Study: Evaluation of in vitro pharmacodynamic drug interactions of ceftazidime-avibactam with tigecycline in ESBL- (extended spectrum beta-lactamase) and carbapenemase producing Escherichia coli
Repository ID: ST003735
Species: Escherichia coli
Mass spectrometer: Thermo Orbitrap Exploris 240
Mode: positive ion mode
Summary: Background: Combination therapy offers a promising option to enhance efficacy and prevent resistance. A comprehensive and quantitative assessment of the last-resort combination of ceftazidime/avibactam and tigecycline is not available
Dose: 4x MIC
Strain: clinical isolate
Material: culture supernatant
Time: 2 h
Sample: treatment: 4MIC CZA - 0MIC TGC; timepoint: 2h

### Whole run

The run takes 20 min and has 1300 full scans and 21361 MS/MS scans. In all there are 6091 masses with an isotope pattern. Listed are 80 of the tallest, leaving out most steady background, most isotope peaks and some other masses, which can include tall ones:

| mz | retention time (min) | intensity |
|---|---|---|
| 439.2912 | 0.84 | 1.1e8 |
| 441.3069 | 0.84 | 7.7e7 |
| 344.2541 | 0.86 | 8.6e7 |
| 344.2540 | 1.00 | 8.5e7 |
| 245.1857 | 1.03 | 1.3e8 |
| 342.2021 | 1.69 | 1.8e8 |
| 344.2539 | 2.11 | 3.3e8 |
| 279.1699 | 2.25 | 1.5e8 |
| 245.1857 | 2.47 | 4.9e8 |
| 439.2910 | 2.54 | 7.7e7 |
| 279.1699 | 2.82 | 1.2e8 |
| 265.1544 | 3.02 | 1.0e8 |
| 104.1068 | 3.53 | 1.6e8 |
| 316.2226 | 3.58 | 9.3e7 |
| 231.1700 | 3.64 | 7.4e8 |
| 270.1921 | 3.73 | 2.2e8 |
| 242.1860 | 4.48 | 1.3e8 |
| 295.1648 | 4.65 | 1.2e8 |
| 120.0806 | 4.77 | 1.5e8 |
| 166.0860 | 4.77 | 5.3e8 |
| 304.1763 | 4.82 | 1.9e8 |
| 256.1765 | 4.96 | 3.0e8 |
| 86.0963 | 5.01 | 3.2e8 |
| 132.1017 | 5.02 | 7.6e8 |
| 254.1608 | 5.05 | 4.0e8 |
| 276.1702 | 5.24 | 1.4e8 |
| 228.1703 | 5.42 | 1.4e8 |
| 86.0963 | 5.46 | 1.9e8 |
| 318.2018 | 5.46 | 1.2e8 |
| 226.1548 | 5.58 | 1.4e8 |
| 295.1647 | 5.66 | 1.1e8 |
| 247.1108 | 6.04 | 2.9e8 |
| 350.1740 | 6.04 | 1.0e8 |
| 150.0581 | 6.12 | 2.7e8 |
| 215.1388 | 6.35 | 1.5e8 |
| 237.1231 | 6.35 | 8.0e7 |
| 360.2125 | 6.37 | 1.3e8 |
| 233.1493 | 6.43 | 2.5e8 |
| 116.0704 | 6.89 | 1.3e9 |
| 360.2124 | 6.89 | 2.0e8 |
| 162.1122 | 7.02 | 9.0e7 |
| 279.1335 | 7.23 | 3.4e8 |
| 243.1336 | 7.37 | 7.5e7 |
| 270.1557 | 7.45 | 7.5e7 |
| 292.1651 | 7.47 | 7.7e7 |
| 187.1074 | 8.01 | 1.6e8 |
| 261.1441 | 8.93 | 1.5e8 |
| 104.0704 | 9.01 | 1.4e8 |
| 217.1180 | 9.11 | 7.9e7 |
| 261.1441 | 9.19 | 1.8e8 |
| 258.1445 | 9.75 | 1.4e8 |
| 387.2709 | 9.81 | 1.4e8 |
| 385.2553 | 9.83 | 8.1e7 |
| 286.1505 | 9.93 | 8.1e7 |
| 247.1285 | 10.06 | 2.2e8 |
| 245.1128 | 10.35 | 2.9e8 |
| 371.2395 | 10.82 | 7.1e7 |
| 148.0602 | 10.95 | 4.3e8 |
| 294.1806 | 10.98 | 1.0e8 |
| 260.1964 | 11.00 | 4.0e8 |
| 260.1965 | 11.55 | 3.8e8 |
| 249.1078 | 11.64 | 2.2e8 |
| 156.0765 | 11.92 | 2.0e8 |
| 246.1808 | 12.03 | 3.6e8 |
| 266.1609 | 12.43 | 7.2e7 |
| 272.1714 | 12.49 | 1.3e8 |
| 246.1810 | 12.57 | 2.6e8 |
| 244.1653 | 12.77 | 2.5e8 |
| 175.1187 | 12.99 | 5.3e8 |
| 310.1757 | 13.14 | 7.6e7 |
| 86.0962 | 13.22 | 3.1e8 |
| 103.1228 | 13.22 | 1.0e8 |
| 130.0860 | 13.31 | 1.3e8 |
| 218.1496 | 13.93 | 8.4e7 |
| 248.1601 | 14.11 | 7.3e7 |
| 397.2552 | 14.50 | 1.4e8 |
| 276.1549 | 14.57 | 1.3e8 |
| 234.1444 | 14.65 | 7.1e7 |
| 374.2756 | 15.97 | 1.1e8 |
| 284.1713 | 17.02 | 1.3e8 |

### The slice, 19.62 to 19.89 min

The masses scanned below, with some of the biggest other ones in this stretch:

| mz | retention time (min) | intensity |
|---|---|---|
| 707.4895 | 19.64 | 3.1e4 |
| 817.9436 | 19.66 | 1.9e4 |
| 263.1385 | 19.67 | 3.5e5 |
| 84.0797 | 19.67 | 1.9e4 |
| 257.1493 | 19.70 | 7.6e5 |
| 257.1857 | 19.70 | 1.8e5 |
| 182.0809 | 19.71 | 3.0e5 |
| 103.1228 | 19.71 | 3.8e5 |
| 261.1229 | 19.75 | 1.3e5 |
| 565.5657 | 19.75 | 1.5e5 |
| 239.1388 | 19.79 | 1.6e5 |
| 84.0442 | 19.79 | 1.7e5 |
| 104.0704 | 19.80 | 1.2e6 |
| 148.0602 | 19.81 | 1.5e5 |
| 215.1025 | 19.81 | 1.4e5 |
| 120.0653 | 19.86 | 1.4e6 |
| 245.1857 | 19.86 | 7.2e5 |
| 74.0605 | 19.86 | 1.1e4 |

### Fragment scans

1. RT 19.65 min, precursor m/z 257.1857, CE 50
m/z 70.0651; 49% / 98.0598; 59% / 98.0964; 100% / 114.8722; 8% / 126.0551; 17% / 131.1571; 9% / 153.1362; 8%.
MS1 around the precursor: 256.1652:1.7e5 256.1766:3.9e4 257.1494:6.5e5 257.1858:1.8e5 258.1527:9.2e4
Best ion formula, uncertain: C13H25N2O3+. Estimated probability 0.83. The spectrum may be mixed.
Peaks:
- m/z 70.0651 C4H8N+
- m/z 98.0598 C5H8NO+
- m/z 98.0964 C6H12N+
- m/z 126.0551 C6H8NO2+

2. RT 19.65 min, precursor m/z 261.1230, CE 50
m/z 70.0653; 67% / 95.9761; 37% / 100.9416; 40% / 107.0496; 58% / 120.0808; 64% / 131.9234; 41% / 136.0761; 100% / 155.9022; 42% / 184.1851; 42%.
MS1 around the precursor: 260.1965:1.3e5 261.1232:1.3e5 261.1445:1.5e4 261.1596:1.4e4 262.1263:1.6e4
[M+H]+ of C14H16N2O3; a weak lead is cyclo(tyrosyl-prolyl), O=C1NC(Cc2ccc(O)cc2)C(=O)N2CCCC12 or something close to it. Estimated probability 0.61.
Peaks:
- m/z 70.0653 C4H8N+
- m/z 107.0496 C7H7O+
- m/z 120.0808 C8H10N+
- m/z 136.0761 C8H10NO+

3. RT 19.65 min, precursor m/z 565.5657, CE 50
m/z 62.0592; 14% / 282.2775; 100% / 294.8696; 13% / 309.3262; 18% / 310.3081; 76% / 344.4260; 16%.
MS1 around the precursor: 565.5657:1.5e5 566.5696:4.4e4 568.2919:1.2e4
Ion C36H73N2O2+, likely [M+H]+ of C36H72N2O2; structure open.

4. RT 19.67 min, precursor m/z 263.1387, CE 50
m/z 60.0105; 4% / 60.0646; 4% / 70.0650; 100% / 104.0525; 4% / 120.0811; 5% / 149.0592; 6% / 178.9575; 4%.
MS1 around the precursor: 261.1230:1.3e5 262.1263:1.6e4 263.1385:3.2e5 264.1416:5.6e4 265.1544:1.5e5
Ion C14H19N2O3+, likely [M+H]+ of C14H18N2O3; structure open. Estimated probability 0.81. Likely class: Carboxylic acids and derivatives.
Peaks:
- m/z 70.0650 C4H8N+
- m/z 120.0811 C8H10N+
- m/z 149.0592 C9H9O2+
Candidates for C14H18N2O3 [M+H]+, with the chance of each:
- Prolylyphenylalanine, O=C(O)C(Cc1ccccc1)NC(=O)C1CCCN1, p=0.20
- other, p=0.80

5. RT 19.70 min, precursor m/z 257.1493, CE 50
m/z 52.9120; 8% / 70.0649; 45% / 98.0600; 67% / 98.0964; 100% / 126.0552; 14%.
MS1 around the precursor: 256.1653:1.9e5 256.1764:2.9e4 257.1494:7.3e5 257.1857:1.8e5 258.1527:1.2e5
Ion C12H21N2O4+, likely [M+H]+ of C12H20N2O4; structure open. Estimated probability 0.75. Likely class: Carboxylic acids and derivatives.
Peaks:
- m/z 70.0649 C4H8N+
- m/z 98.0600 C5H8NO+
- m/z 98.0964 C6H12N+
- m/z 126.0552 C6H8NO2+
Candidates for C12H20N2O4 [M+H]+, with the chance of each:
- CCC(C)C(NC(=O)CN1CCCC1=O)C(=O)O, p=0.10
- CC(C)CC(NC(=O)C1CCCN1C=O)C(=O)O (in silico), p=0.06
- CCC(C)C(NC(=O)C1CCCN1C=O)C(=O)O (in silico), p=0.05
- CC(C)CC(NC(=O)CN1CCCC1=O)C(=O)O, p=0.03
- other, p=0.76

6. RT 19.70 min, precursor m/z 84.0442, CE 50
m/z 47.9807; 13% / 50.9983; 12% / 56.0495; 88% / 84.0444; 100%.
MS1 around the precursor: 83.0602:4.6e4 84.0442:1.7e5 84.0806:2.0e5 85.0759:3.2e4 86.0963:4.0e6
Ion C4H6NO+, likely [M+H]+ of C4H5NO; structure open. Estimated probability 0.86. The spectrum may be mixed.
Peaks:
- m/z 56.0495 C3H6N+
- m/z 84.0444 C4H6NO+ precursor

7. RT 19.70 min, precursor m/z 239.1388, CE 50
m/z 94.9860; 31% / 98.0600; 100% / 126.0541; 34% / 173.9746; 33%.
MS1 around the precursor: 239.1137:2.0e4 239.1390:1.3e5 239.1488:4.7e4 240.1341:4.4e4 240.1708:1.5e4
Ion C12H19N2O3+, likely [M+H]+ of C12H18N2O3; structure open. Estimated probability 0.72.
Peaks:
- m/z 98.0600 C5H8NO+
- m/z 126.0541 C6H8NO2+

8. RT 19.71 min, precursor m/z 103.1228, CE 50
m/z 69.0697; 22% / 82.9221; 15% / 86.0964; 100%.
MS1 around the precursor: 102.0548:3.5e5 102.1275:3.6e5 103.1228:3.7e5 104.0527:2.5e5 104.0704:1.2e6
Ion C5H15N2+, likely [M+H]+ of C5H14N2; structure open. Estimated probability 0.85. Likely class: Organonitrogen compounds.
Peaks:
- m/z 86.0964 C5H12N+
Candidates for C5H14N2 [M+H]+, with the chance of each:
- Cadaverine, NCCCCCN, p=0.37
- 3-methylbutane-2,2-diamine, CC(C)C(C)(N)N, p=0.07
- Dimethylaminopropylamine, CN(C)CCCN, p=0.05
- other, p=0.51

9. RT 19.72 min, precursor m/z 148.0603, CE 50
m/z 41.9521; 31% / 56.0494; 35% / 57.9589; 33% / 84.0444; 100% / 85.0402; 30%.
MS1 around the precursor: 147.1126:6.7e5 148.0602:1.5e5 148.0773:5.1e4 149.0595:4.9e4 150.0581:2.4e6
[M+H]+ of C5H9NO4; a weak lead is glutamic acid, NC(CCC(=O)O)C(=O)O or something close to it. Estimated probability 0.53. Likely class: Carboxylic acids and derivatives.
Peaks:
- m/z 56.0494 C3H6N+
- m/z 84.0444 C4H6NO+
Candidates for C5H9NO4 [M+H]+, with the chance of each:
- glutamic acid, NC(CCC(=O)O)C(=O)O, p=0.49
- 4-Hydroxyglutamate semialdehyde, NC(CC(O)C=O)C(=O)O, p=0.08
- 2-amino-3-(3-hydroxyoxiran-2-yl)propanoic acid, NC(CC1OC1O)C(=O)O, p=0.03
- other, p=0.40

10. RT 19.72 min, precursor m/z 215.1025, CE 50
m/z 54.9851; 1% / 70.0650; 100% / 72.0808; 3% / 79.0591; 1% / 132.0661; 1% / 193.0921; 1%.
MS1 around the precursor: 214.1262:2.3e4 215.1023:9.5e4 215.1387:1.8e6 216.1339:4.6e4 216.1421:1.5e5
Ion C9H15N2O4+, likely [M+H]+ of C9H14N2O4; structure open. Estimated probability 0.88. Likely class: Carboxylic acids and derivatives. The spectrum may be mixed.
Peaks:
- m/z 70.0650 C4H8N+

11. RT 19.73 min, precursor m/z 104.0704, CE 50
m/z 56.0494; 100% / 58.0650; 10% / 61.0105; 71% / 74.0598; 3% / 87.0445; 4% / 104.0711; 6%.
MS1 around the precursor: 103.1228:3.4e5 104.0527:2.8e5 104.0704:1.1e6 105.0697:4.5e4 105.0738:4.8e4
Ion C4H10NO2+, likely [M+H]+ of C4H9NO2; structure open. Estimated probability 0.86.
Peaks:
- m/z 56.0494 C3H6N+
- m/z 58.0650 C3H8N+
- m/z 104.0711 C4H10NO2+ precursor
Candidates for C4H9NO2 [M+H]+, with the chance of each:
- (3-aminooxetan-3-yl)methanol, NC1(CO)COC1, p=0.11
- other, p=0.89

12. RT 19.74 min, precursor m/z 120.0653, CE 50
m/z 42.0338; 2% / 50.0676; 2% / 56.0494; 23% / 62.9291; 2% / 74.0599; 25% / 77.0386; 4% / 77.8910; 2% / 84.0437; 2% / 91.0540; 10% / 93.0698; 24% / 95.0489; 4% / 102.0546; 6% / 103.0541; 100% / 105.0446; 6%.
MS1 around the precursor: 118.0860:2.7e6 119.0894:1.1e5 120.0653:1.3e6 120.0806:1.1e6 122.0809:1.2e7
The ion is C4H10NO3+.

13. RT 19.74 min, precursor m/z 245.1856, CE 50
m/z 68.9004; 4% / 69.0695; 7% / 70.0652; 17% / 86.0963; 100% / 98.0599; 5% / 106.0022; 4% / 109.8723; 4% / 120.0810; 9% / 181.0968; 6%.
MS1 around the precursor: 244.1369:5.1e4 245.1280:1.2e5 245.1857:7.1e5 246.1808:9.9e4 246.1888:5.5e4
[M+H]+ of C12H24N2O3; a weak lead is H-Leu-Ile-OH, CCC(C)C(NC(=O)C(N)CC(C)C)C(=O)O or something close to it. Estimated probability 0.57. Likely class: Carboxylic acids and derivatives.
Peaks:
- m/z 69.0695 C5H9+
- m/z 70.0652 C4H8N+
- m/z 86.0963 C5H12N+
- m/z 98.0599 C5H8NO+
- m/z 120.0810 C8H10N+

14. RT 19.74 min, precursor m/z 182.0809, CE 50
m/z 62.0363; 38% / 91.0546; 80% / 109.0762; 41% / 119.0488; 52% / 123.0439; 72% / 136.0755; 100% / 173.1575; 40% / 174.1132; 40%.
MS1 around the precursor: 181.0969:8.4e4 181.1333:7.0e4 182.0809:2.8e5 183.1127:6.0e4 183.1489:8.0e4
Likely Tyrosine, NC(Cc1ccc(O)cc1)C(=O)O (C9H11NO3, [M+H]+). Estimated probability 0.89. Likely class: Carboxylic acids and derivatives.
Peaks:
- m/z 91.0546 C7H7+ benzyl/tropylium
- m/z 119.0488 C8H7O+
- m/z 123.0439 C7H7O2+
- m/z 136.0755 C8H10NO+ tyrosine immonium
Candidates for C9H11NO3 [M+H]+, with the chance of each:
- Tyrosine, NC(Cc1ccc(O)cc1)C(=O)O, p=0.89
- other, p=0.11

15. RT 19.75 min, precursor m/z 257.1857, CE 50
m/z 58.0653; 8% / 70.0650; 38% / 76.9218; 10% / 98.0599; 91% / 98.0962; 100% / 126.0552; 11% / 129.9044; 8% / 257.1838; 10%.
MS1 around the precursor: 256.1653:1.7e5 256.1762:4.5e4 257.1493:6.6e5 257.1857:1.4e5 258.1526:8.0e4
Best ion formula, uncertain: C13H25N2O3+. Estimated probability 0.83. The spectrum may be mixed.
Peaks:
- m/z 58.0653 C3H8N+
- m/z 70.0650 C4H8N+
- m/z 98.0599 C5H8NO+
- m/z 98.0962 C6H12N+
- m/z 126.0552 C6H8NO2+
- m/z 257.1838 C13H25N2O3+ precursor

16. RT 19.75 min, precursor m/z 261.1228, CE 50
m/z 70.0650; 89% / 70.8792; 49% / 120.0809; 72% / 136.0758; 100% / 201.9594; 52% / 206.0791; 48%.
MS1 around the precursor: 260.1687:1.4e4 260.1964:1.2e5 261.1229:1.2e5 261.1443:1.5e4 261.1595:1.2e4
Likely cyclo(tyrosyl-prolyl), O=C1NC(Cc2ccc(O)cc2)C(=O)N2CCCC12 or a close isomer (C14H16N2O3, [M+H]+). Estimated probability 0.89.
Peaks:
- m/z 70.0650 C4H8N+
- m/z 120.0809 C8H10N+
- m/z 136.0758 C8H10NO+
Candidates for C14H16N2O3 [M+H]+, with the chance of each:
- cyclo(tyrosyl-prolyl), O=C1NC(Cc2ccc(O)cc2)C(=O)N2CCCC12, p=0.49
- other, p=0.51

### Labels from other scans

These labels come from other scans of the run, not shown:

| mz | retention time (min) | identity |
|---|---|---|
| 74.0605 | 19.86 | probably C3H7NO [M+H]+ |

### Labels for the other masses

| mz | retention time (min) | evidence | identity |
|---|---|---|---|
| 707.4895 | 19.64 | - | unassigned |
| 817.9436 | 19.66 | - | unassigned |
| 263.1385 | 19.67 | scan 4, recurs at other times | probably C14H18N2O3 [M+H]+ (perhaps background, or a peak's tail) |
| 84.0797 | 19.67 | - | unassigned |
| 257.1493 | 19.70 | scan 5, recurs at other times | probably C12H20N2O4 [M+H]+ (perhaps background, or a peak's tail) |
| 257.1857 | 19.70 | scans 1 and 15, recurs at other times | tentatively C13H25N2O3+ (the spectrum may be mixed) (perhaps background, or a peak's tail) |
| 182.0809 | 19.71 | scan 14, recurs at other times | likely Tyrosine, C9H11NO3 [M+H]+ (perhaps background, or a peak's tail) |
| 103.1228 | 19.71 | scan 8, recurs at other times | probably C5H14N2 [M+H]+ (perhaps background, or a peak's tail) |
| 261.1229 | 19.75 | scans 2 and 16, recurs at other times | likely cyclo(tyrosyl-prolyl) or an isomer, C14H16N2O3 [M+H]+ (perhaps background, or a peak's tail) |
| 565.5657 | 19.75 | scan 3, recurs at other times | probably C36H72N2O2 [M+H]+ (perhaps background, or a peak's tail) |
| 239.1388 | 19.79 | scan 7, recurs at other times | probably C12H18N2O3 [M+H]+ (perhaps background, or a peak's tail) |
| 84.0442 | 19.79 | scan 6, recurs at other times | probably C4H5NO [M+H]+ (the spectrum may be mixed) (perhaps background, or a peak's tail) |
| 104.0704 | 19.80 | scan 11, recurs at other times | probably C4H9NO2 [M+H]+ (perhaps background, or a peak's tail) |
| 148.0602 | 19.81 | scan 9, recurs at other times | tentatively glutamic acid or an isomer, C5H9NO4 [M+H]+ (perhaps background, or a peak's tail) |
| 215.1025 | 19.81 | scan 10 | probably C9H14N2O4 [M+H]+ (the spectrum may be mixed) |
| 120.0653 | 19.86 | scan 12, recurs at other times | probably C4H10NO3+ (perhaps background, or a peak's tail) |
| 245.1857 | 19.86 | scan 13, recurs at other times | tentatively H-Leu-Ile-OH or an isomer, C12H24N2O3 [M+H]+ (perhaps background, or a peak's tail) |